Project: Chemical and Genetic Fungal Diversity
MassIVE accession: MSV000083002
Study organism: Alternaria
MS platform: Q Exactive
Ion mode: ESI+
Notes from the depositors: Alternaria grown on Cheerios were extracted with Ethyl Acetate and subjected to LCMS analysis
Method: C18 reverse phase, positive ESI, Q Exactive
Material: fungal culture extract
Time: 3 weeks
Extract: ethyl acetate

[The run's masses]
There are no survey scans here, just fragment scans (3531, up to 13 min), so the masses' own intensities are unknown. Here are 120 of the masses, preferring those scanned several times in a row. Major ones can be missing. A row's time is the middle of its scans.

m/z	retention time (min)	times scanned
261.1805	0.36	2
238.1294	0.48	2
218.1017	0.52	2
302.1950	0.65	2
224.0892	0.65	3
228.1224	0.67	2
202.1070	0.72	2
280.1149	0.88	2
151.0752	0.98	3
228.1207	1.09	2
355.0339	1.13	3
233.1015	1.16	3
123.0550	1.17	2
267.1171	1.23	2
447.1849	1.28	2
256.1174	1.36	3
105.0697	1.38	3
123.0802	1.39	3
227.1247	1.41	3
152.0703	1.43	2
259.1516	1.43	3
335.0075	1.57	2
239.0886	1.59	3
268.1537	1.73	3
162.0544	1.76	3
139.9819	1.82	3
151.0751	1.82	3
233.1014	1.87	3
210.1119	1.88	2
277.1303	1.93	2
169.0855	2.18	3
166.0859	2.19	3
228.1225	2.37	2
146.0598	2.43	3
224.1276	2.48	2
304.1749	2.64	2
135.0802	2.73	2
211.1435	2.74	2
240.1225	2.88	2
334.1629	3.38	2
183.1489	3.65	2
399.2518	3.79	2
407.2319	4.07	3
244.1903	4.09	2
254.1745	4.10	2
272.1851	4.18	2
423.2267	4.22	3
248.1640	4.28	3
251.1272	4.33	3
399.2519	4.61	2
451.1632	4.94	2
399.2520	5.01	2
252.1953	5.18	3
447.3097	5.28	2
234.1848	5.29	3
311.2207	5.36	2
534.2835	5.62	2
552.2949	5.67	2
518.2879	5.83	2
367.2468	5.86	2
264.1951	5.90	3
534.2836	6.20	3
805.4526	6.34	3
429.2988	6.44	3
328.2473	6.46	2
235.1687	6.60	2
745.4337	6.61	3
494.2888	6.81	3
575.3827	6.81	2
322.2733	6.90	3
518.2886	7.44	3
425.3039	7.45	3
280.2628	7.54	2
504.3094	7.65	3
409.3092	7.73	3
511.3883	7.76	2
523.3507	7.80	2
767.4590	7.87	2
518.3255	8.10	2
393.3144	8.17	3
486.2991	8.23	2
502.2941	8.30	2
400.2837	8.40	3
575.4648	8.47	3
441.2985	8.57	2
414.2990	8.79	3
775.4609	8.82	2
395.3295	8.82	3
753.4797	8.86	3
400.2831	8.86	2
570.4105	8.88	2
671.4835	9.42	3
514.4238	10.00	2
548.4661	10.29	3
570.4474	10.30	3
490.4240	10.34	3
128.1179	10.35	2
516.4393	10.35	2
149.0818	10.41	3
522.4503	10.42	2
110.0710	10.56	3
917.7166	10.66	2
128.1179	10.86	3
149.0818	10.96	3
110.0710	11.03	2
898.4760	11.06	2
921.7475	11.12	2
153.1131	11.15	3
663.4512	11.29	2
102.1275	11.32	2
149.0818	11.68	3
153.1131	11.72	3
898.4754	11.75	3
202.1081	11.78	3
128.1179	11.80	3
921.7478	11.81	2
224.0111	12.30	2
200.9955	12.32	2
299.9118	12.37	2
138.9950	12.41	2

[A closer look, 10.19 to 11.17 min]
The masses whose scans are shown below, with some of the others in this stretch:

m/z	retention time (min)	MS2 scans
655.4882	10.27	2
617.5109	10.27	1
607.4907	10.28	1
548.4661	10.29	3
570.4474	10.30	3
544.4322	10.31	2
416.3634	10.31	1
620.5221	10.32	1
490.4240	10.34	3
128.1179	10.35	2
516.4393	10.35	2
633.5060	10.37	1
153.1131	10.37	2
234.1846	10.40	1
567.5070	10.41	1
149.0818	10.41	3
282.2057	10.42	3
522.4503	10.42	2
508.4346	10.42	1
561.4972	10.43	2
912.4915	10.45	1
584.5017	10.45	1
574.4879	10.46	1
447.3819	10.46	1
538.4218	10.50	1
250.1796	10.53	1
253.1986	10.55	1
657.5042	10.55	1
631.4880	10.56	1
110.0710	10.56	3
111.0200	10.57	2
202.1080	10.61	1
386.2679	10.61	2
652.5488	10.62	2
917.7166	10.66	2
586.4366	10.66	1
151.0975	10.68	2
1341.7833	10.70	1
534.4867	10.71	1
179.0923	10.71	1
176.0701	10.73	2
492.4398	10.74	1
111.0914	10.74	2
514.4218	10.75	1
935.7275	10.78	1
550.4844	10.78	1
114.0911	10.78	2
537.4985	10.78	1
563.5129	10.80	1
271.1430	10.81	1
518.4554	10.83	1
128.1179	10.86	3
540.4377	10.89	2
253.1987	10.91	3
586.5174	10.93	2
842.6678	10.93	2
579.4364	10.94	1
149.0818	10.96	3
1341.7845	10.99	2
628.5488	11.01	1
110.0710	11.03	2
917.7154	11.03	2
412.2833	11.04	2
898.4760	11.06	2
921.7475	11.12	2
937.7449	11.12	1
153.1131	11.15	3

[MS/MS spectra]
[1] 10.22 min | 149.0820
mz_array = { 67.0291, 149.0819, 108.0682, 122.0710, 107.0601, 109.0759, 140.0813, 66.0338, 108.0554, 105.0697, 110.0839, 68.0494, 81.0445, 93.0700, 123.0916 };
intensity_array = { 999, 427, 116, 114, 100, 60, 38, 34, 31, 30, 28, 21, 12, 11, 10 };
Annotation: Ion formula C7H9N4+; adduct and structure open.
Peaks: 149.0819 C7H9N4+ precursor | 122.0710 C6H8N3+ (HCN lost) | 109.0759 C6H9N2+ (CN2 lost) | 108.0682 C6H8N2+• | 107.0601 C6H7N2+ (CH2N2 lost) | 67.0291 C3H3N2+ (C4H6N2 lost)

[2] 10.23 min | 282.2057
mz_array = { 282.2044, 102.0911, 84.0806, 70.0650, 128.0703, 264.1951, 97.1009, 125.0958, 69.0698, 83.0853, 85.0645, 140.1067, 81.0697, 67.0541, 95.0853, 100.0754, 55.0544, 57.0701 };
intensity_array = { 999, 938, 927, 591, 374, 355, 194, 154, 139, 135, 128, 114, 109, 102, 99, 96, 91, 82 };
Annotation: Formula C16H27NO3, ion [M+H]+. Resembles 1-[2-(hydroxymethyl)pyrrolidin-1-yl]-2-methyldec-8-ene-1,3-dione (CC=CCCCCC(=O)C(C)C(=O)N1CCCC1CO) but not peak for peak; possibly an isomer. Class: Organoheterocyclic compounds / Pyrrolidines.
Peaks: 282.2044 C16H28NO3+ precursor | 264.1951 C16H26NO2+ (H2O lost) | 140.1067 C8H14NO+ (C8H14O2 lost) | 128.0703 C6H10NO2+ (C10H18O lost) | 125.0958 C8H13O+ (C8H15NO2 lost) | 102.0911 C5H12NO+ (C11H16O2 lost) | 100.0754 C5H10NO+ (C11H18O2 lost) | 97.1009 C7H13+ (C9H15NO3 lost) | 85.0645 C5H9O+ (C11H19NO2 lost) | 84.0806 C5H10N+ (C11H18O3 lost) | 81.0697 C6H9+ | 69.0698 C5H9+ | 67.0541 C5H7+ | 57.0701 C4H9+ | 55.0544 C4H7+

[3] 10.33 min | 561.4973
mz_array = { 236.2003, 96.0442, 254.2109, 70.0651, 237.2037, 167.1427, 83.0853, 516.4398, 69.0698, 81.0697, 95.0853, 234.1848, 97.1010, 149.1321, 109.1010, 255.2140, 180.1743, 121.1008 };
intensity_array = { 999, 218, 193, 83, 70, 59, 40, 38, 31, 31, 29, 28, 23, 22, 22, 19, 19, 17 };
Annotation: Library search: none. Candidate ion formulas, none certain: C35H65N2O3+ 0.57. The first would be C35H64N2O3 as [M+H]+. Assuming C35H65N2O3+: assigned product ions: 254.2109 C15H28NO2+, 236.2003 C15H26NO+, 167.1427 C11H19O+, 96.0442 C5H6NO+, 83.0853 C6H11+, 70.0651 C4H8N+.

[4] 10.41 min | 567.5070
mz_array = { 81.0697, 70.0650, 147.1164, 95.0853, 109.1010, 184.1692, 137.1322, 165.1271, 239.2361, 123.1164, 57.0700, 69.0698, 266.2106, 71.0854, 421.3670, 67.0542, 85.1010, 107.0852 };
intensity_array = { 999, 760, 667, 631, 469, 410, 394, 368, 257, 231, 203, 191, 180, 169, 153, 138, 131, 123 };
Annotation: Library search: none. Candidate ion formulas, none certain: C34H67N2O4+ 0.57. Assuming C34H67N2O4+: assigned product ions: 421.3670 C27H49O3+, 266.2106 C16H28NO2+, 239.2361 C16H31O+, 184.1692 C11H22NO+, 165.1271 C11H17O+, 147.1164 C11H15+, 137.1322 C10H17+, 123.1164 C9H15+, 109.1010 C8H13+, 107.0852 C8H11+, 95.0853 C7H11+, 85.1010 C6H13+, 81.0697 C6H9+, 71.0854 C5H11+, 70.0650 C4H8N+, 69.0698 C5H9+, 67.0542 C5H7+, 57.0700 C4H9+.

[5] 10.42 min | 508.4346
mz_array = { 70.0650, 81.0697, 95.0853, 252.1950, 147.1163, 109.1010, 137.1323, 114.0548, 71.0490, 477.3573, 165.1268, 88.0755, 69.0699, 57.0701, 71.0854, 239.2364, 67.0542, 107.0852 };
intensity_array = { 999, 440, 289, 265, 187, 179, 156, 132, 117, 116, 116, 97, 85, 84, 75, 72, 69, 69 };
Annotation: Ion formula C31H58NO4+; adduct and structure open.
Peaks: 252.1950 C15H26NO2+ | 239.2364 C16H31O+ | 165.1268 C11H17O+ | 147.1163 C11H15+ | 137.1323 C10H17+ | 114.0548 C5H8NO2+ | 109.1010 C8H13+ | 107.0852 C8H11+ | 95.0853 C7H11+ | 88.0755 C4H10NO+ | 81.0697 C6H9+ | 71.0854 C5H11+ | 71.0490 C4H7O+ | 70.0650 C4H8N+ | 69.0699 C5H9+ | 67.0542 C5H7+ | 57.0701 C4H9+

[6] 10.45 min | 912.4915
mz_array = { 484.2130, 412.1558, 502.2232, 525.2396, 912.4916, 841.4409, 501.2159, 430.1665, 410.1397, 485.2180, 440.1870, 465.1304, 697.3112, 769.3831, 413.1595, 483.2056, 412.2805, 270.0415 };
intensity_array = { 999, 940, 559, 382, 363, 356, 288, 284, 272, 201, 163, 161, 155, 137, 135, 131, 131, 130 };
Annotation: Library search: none. No formula scored well.

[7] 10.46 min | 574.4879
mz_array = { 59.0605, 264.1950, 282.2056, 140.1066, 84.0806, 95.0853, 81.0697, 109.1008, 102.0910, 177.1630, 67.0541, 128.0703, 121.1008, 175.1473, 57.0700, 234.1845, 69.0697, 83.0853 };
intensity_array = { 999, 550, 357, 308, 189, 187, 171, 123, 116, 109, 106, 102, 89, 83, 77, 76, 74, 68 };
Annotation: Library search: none. No formula scored well. Small ions: 140.1066 C8H14NO+, 128.0703 C6H10NO2+, 121.1008 C9H13+, 109.1008 C8H13+, 102.0910 C5H12NO+, 95.0853 C7H11+, 84.0806 C5H10N+, 83.0853 C6H11+, 81.0697 C6H9+, 69.0697 C5H9+, 67.0541 C5H7+, 59.0605 C2H7N2+, 57.0700 C4H9+. Often a marker: 84.0806 (lysine or pipecolate immonium); isomers are possible.

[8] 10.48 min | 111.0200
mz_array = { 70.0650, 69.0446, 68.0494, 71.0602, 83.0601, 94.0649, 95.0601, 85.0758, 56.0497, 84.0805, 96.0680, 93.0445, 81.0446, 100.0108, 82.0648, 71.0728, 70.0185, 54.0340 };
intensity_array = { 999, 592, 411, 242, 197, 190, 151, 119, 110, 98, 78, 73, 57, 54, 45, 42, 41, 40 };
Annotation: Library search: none. No formula scored well.

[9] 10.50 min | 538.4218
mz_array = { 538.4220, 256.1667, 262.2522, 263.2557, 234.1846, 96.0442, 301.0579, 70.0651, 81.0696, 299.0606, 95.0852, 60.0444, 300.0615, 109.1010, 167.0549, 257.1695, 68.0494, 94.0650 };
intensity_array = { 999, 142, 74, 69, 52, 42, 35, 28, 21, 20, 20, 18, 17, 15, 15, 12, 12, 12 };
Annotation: Tentative composition C33H57NNaO3+. Another ion of the same compound would help confirm this.
Peaks: 538.4220 C33H57NNaO3+ precursor | 262.2522 C18H32N+ | 256.1667 C15H23NNaO+ | 234.1846 C15H24NO+ | 109.1010 C8H13+ | 96.0442 C5H6NO+ | 95.0852 C7H11+ | 94.0650 C6H8N+ | 81.0696 C6H9+ | 70.0651 C4H8N+ | 68.0494 C4H6N+ | 60.0444 C2H6NO+

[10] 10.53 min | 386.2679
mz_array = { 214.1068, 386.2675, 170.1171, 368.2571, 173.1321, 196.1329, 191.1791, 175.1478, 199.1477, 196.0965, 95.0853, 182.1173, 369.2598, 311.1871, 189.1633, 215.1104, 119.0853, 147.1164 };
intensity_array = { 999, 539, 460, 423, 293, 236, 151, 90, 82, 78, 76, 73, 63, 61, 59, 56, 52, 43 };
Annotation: Ion C24H36NO3+, likely [M+H]+ of C24H35NO3; structure open.
Peaks: 386.2675 C24H36NO3+ precursor | 368.2571 C24H34NO2+ (H2O lost) | 199.1477 C15H19+ (C9H17NO3 lost) | 196.1329 C11H18NO2+ (C13H18O lost) | 196.0965 C10H14NO3+ (C14H22 lost) | 191.1791 C14H23+ (C10H13NO3 lost) | 189.1633 C14H21+ (C10H15NO3 lost) | 182.1173 C10H16NO2+ | 175.1478 C13H19+ | 173.1321 C13H17+ | 170.1171 C9H16NO2+ | 147.1164 C11H15+ | 119.0853 C9H11+ | 95.0853 C7H11+

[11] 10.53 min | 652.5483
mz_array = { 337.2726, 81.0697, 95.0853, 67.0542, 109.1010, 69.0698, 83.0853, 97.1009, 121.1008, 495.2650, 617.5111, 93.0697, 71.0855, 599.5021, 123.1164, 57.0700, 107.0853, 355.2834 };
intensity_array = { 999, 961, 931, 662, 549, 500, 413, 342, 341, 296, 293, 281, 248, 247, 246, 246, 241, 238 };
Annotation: Tentative composition C39H74NO6+.
Peaks: 617.5111 C39H69O5+ (H2O + NH3 lost) | 599.5021 C39H67O4+ (2 H2O + NH3 lost) | 355.2834 C21H39O4+ | 337.2726 C21H37O3+ | 123.1164 C9H15+ | 121.1008 C9H13+ | 109.1010 C8H13+ | 107.0853 C8H11+ | 97.1009 C7H13+ | 95.0853 C7H11+ | 93.0697 C7H9+ | 83.0853 C6H11+ | 81.0697 C6H9+ | 71.0855 C5H11+ | 69.0698 C5H9+ | 67.0542 C5H7+ | 57.0700 C4H9+

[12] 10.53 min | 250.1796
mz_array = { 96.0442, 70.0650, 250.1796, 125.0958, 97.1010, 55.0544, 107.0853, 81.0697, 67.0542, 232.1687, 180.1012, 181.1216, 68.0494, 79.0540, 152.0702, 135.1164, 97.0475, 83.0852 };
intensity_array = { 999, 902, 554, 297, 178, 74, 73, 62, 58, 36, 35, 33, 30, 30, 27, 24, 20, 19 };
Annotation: [M+H]+ of C15H23NO2; best candidate, uncertain: 1-(2,3-dihydro-1H-pyrrol-1-yl)-2-methyldec-8-ene-1,3-dione, CC=CCCCCC(=O)C(C)C(=O)N1C=CCC1. Likely class: Organooxygen compounds.
Peaks: 250.1796 C15H24NO2+ precursor | 125.0958 C8H13O+ (C7H11NO lost) | 107.0853 C8H11+ (C7H13NO2 lost) | 97.1010 C7H13+ (C8H11NO2 lost) | 96.0442 C5H6NO+ (C10H18O lost) | 81.0697 C6H9+ (C9H15NO2 lost) | 70.0650 C4H8N+ (C11H16O2 lost) | 67.0542 C5H7+ (C10H17NO2 lost) | 55.0544 C4H7+ (C11H17NO2 lost)
Candidates for C15H23NO2 [M+H]+, with the chance of each: 0.51 1-(2,3-dihydro-1H-pyrrol-1-yl)-2-methyldec-8-ene-1,3-dione, CC=CCCCCC(=O)C(C)C(=O)N1C=CCC1 | 0.49 something else

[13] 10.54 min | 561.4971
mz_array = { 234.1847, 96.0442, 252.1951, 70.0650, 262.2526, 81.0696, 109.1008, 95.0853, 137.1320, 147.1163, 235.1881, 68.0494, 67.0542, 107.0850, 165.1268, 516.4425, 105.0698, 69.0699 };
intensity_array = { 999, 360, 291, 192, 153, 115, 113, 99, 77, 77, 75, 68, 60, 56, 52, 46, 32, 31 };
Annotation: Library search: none. Candidate ion formulas, none certain: C35H65N2O3+ 0.74. The first would be C35H64N2O3 as [M+H]+. Assuming C35H65N2O3+: fragment formulas: 262.2526 C18H32N+, 252.1951 C15H26NO2+, 234.1847 C15H24NO+, 165.1268 C11H17O+, 147.1163 C11H15+, 137.1320 C10H17+, 109.1008 C8H13+, 107.0850 C8H11+, 96.0442 C5H6NO+, 95.0853 C7H11+, 81.0696 C6H9+, 70.0650 C4H8N+, 68.0494 C4H6N+, 67.0542 C5H7+.

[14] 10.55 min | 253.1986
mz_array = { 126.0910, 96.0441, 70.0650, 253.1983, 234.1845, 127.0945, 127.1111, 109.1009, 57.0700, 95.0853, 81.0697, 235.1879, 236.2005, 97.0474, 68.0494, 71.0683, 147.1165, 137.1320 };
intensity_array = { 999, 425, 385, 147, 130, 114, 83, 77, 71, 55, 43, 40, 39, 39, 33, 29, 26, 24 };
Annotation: Ion formula C15H26NO2+; adduct and structure open. What was isolated is the M+1 isotope of that ion.

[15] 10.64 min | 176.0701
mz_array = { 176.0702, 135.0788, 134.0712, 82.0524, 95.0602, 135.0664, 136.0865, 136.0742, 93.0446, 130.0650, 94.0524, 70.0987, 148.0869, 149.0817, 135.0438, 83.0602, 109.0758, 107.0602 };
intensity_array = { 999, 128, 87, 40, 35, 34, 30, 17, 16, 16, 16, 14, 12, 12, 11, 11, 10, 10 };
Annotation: Ion formula C10H10NO2+; adduct and structure open. Another ion of the same compound would help confirm this.

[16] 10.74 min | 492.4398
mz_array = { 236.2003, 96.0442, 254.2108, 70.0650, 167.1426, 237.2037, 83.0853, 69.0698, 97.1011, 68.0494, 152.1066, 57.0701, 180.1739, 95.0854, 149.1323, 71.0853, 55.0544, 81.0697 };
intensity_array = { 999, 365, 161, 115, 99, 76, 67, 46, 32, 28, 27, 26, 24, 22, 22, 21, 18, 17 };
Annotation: Ion formula C31H58NO3+; adduct and structure open.
Peaks: 254.2108 C15H28NO2+ | 236.2003 C15H26NO+ | 167.1426 C11H19O+ | 96.0442 C5H6NO+ | 83.0853 C6H11+ | 70.0650 C4H8N+ | 69.0698 C5H9+

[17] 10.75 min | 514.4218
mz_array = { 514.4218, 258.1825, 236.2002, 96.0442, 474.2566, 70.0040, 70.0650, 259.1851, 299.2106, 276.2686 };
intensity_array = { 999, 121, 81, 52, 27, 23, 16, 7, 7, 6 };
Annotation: Ion C31H57NNaO3+, likely [M+Na]+ of C31H57NO3; structure open. Another ion of the same compound would help confirm this.
Peaks: 514.4218 C31H57NNaO3+ precursor | 276.2686 C19H34N+ | 258.1825 C15H25NNaO+ | 236.2002 C15H26NO+ | 96.0442 C5H6NO+ | 70.0650 C4H8N+

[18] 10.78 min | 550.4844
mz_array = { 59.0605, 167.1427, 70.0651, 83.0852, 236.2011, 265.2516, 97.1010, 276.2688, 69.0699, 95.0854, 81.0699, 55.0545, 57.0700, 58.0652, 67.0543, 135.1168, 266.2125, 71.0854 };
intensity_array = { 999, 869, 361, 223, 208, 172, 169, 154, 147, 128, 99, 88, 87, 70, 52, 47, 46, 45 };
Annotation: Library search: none. No formula scored well. Small ions: 167.1427 C11H19O+, 97.1010 C7H13+, 95.0854 C7H11+, 83.0852 C6H11+, 81.0699 C6H9+, 70.0651 C4H8N+, 69.0699 C5H9+, 67.0543 C5H7+, 59.0605 C2H7N2+, 58.0652 C3H8N+, 57.0700 C4H9+, 55.0545 C4H7+. Often a marker: 70.0651 (proline immonium); isomers are possible.

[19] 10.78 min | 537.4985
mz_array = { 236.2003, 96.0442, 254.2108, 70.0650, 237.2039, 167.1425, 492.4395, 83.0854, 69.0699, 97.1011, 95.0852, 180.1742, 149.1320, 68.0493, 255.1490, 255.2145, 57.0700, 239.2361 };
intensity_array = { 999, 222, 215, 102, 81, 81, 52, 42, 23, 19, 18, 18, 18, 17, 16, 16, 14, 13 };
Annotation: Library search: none. Candidate ion formulas, none certain: C33H65N2O3+ 0.65. The first would be C33H64N2O3 as [M+H]+. Assuming C33H65N2O3+: assigned product ions: 492.4395 C31H58NO3+, 254.2108 C15H28NO2+, 236.2003 C15H26NO+, 167.1425 C11H19O+, 96.0442 C5H6NO+, 83.0854 C6H11+, 70.0650 C4H8N+.

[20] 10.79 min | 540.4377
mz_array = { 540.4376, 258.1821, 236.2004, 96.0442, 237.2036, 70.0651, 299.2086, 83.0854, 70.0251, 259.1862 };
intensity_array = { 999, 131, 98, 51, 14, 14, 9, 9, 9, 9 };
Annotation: Ion C33H59NNaO3+, likely [M+Na]+ of C33H59NO3; structure open. Likely class: Fatty Acyls. Another ion of the same compound would help confirm this.
Peaks: 540.4376 C33H59NNaO3+ precursor | 258.1821 C15H25NNaO+ | 236.2004 C15H26NO+ | 96.0442 C5H6NO+ | 83.0854 C6H11+ | 70.0651 C4H8N+

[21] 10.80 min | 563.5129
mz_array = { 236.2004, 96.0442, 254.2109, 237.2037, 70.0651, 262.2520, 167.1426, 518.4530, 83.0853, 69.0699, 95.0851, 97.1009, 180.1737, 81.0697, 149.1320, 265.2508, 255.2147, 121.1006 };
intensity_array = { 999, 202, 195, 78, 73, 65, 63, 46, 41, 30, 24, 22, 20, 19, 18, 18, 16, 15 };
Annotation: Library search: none. Candidate ion formulas, none certain: C35H67N2O3+ 0.61. The first would be C35H66N2O3 as [M+H]+. Assuming C35H67N2O3+: assigned product ions: 262.2520 C18H32N+, 254.2109 C15H28NO2+, 236.2004 C15H26NO+, 167.1426 C11H19O+, 96.0442 C5H6NO+, 83.0853 C6H11+, 70.0651 C4H8N+.

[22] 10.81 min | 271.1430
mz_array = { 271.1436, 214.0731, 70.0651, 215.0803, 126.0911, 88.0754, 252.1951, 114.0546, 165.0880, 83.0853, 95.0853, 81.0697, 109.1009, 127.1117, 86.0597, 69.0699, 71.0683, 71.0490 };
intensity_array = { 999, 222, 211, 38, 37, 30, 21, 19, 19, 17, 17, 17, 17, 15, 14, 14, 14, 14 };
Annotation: Tentative composition C16H19N2O2+.
Peaks: 271.1436 C16H19N2O2+ precursor | 215.0803 C12H11N2O2+ (C4H8 lost) | 214.0731 C12H10N2O2+• | 127.1117 C8H15O+ (C8H4N2O lost) | 126.0911 C7H12NO+ (C9H7NO lost) | 114.0546 C5H8NO2+ (C11H11N lost) | 109.1009 C8H13+ (C8H6N2O2 lost) | 95.0853 C7H11+ (C9H8N2O2 lost) | 88.0754 C4H10NO+ (C12H9NO lost) | 86.0597 C4H8NO+ (C12H11NO lost) | 83.0853 C6H11+ (C10H8N2O2 lost) | 81.0697 C6H9+ (C10H10N2O2 lost) | 71.0490 C4H7O+ | 70.0651 C4H8N+ | 69.0699 C5H9+

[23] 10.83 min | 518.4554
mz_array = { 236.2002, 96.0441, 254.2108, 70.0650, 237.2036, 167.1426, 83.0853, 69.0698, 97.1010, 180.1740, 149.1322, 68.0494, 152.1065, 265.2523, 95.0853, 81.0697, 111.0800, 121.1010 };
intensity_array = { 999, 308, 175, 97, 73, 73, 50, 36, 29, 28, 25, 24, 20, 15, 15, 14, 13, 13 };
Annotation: Comes out with scan 20, and the two masses fit one molecule, C33H59NO3, as [M+Na]+ there and [M+H]+ here. The ion is then C33H60NO3+.
Peaks: 254.2108 C15H28NO2+ | 236.2002 C15H26NO+ | 167.1426 C11H19O+ | 96.0441 C5H6NO+ | 83.0853 C6H11+ | 70.0650 C4H8N+

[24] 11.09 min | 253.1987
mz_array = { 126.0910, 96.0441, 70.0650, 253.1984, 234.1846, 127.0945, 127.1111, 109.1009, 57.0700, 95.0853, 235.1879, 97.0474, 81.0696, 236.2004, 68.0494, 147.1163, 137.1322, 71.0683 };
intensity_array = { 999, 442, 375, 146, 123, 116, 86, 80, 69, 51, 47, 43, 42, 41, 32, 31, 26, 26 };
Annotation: Ion formula C15H26NO2+; adduct and structure open. What was isolated is the M+1 isotope of that ion.

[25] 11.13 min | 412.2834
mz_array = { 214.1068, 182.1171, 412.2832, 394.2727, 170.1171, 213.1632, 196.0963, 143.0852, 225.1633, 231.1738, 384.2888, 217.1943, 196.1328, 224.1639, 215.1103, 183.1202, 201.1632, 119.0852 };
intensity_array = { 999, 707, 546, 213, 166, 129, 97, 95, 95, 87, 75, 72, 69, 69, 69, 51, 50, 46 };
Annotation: Ion formula C26H38NO3+; adduct and structure open. Likely class: Prenol lipids.
Peaks: 412.2832 C26H38NO3+ precursor | 394.2727 C26H36NO2+ (H2O lost) | 384.2888 C25H38NO2+ (CO lost) | 231.1738 C16H23O+ (C10H15NO2 lost) | 225.1633 C17H21+ (C9H17NO3 lost) | 224.1639 C13H22NO2+ (C13H16O lost) | 217.1943 C16H25+ (C10H13NO3 lost) | 213.1632 C16H21+ (C10H17NO3 lost) | 201.1632 C15H21+ | 196.1328 C11H18NO2+ | 196.0963 C10H14NO3+ | 182.1171 C10H16NO2+ | 170.1171 C9H16NO2+ | 143.0852 C11H11+ | 119.0852 C9H11+

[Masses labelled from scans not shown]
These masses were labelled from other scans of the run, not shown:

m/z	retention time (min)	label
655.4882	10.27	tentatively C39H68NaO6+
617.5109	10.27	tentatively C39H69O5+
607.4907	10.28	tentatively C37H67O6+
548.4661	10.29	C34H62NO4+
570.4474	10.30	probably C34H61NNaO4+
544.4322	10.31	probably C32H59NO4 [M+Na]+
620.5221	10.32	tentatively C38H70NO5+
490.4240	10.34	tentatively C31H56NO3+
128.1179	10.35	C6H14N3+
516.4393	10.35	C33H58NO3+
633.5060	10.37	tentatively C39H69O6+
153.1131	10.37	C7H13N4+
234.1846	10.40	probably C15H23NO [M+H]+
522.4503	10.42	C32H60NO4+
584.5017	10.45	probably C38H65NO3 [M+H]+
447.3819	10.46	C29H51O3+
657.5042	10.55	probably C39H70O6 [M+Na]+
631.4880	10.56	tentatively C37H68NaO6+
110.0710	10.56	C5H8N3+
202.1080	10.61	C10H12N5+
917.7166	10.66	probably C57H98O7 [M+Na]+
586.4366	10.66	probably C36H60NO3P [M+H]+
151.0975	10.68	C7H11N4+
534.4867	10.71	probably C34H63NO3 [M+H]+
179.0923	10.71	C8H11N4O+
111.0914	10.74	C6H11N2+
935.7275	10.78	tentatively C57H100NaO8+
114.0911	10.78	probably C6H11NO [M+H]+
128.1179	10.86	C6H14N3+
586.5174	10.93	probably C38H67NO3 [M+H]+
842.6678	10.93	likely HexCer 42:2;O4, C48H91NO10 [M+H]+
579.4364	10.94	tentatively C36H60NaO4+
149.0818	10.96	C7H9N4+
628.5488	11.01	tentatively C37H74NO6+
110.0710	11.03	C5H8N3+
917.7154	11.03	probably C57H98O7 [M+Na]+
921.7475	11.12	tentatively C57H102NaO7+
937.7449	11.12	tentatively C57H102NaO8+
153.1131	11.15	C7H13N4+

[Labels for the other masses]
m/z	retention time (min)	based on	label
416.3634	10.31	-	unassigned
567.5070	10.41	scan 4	unassigned
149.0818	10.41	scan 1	C7H9N4+
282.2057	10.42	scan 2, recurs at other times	tentatively 1-[2-(hydroxymethyl)pyrrolidin-1-yl]-2-methyldec-8-ene-1,3-dione or an isomer, C16H27NO3 [M+H]+ (perhaps background, or a peak's tail)
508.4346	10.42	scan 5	C31H58NO4+
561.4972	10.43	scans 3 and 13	unassigned
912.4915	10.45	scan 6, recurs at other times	unassigned (perhaps background, or a peak's tail)
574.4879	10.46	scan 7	unassigned
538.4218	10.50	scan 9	tentatively C33H57NNaO3+
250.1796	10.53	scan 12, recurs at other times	tentatively 1-(2,3-dihydro-1H-pyrrol-1-yl)-2-methyldec-8-ene-1,3-dione, C15H23NO2 [M+H]+ (perhaps background, or a peak's tail)
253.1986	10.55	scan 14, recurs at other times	perhaps an isotope peak of C15H26NO2+ (perhaps background, or a peak's tail)
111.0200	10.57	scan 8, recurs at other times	unassigned (perhaps background, or a peak's tail)
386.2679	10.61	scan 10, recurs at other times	probably C24H35NO3 [M+H]+ (perhaps background, or a peak's tail)
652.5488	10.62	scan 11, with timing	probably [M+NH4]+ of the molecule that gives 657.5042 (C39H70O6)
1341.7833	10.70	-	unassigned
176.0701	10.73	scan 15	probably C10H10NO2+
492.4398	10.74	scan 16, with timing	probably [M+H]+ of the molecule that gives 514.4218 (C31H57NO3)
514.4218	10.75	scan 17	probably C31H57NO3 [M+Na]+
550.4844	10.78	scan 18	unassigned
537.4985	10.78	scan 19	unassigned
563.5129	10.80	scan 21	unassigned
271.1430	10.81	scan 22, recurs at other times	tentatively C16H19N2O2+ (perhaps background, or a peak's tail)
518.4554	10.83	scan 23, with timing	probably [M+H]+ of the molecule that gives 540.4377 (C33H59NO3)
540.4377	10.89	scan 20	probably C33H59NO3 [M+Na]+
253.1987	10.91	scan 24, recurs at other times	perhaps an isotope peak of C15H26NO2+ (perhaps background, or a peak's tail)
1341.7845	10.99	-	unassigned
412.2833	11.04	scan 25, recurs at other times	C26H38NO3+ (perhaps background, or a peak's tail)
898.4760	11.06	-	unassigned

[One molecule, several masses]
- At 10.55 min, 2 masses probably come from one molecule, C39H70O6: 657.5042 [M+Na]+ and 652.5488 [M+NH4]+.
- At 10.75 min, 2 masses probably come from one molecule, C31H57NO3: 514.4218 [M+Na]+ and 492.4398 [M+H]+.
- At 10.89 min, 2 masses probably come from one molecule, C33H59NO3: 540.4377 [M+Na]+ and 518.4554 [M+H]+.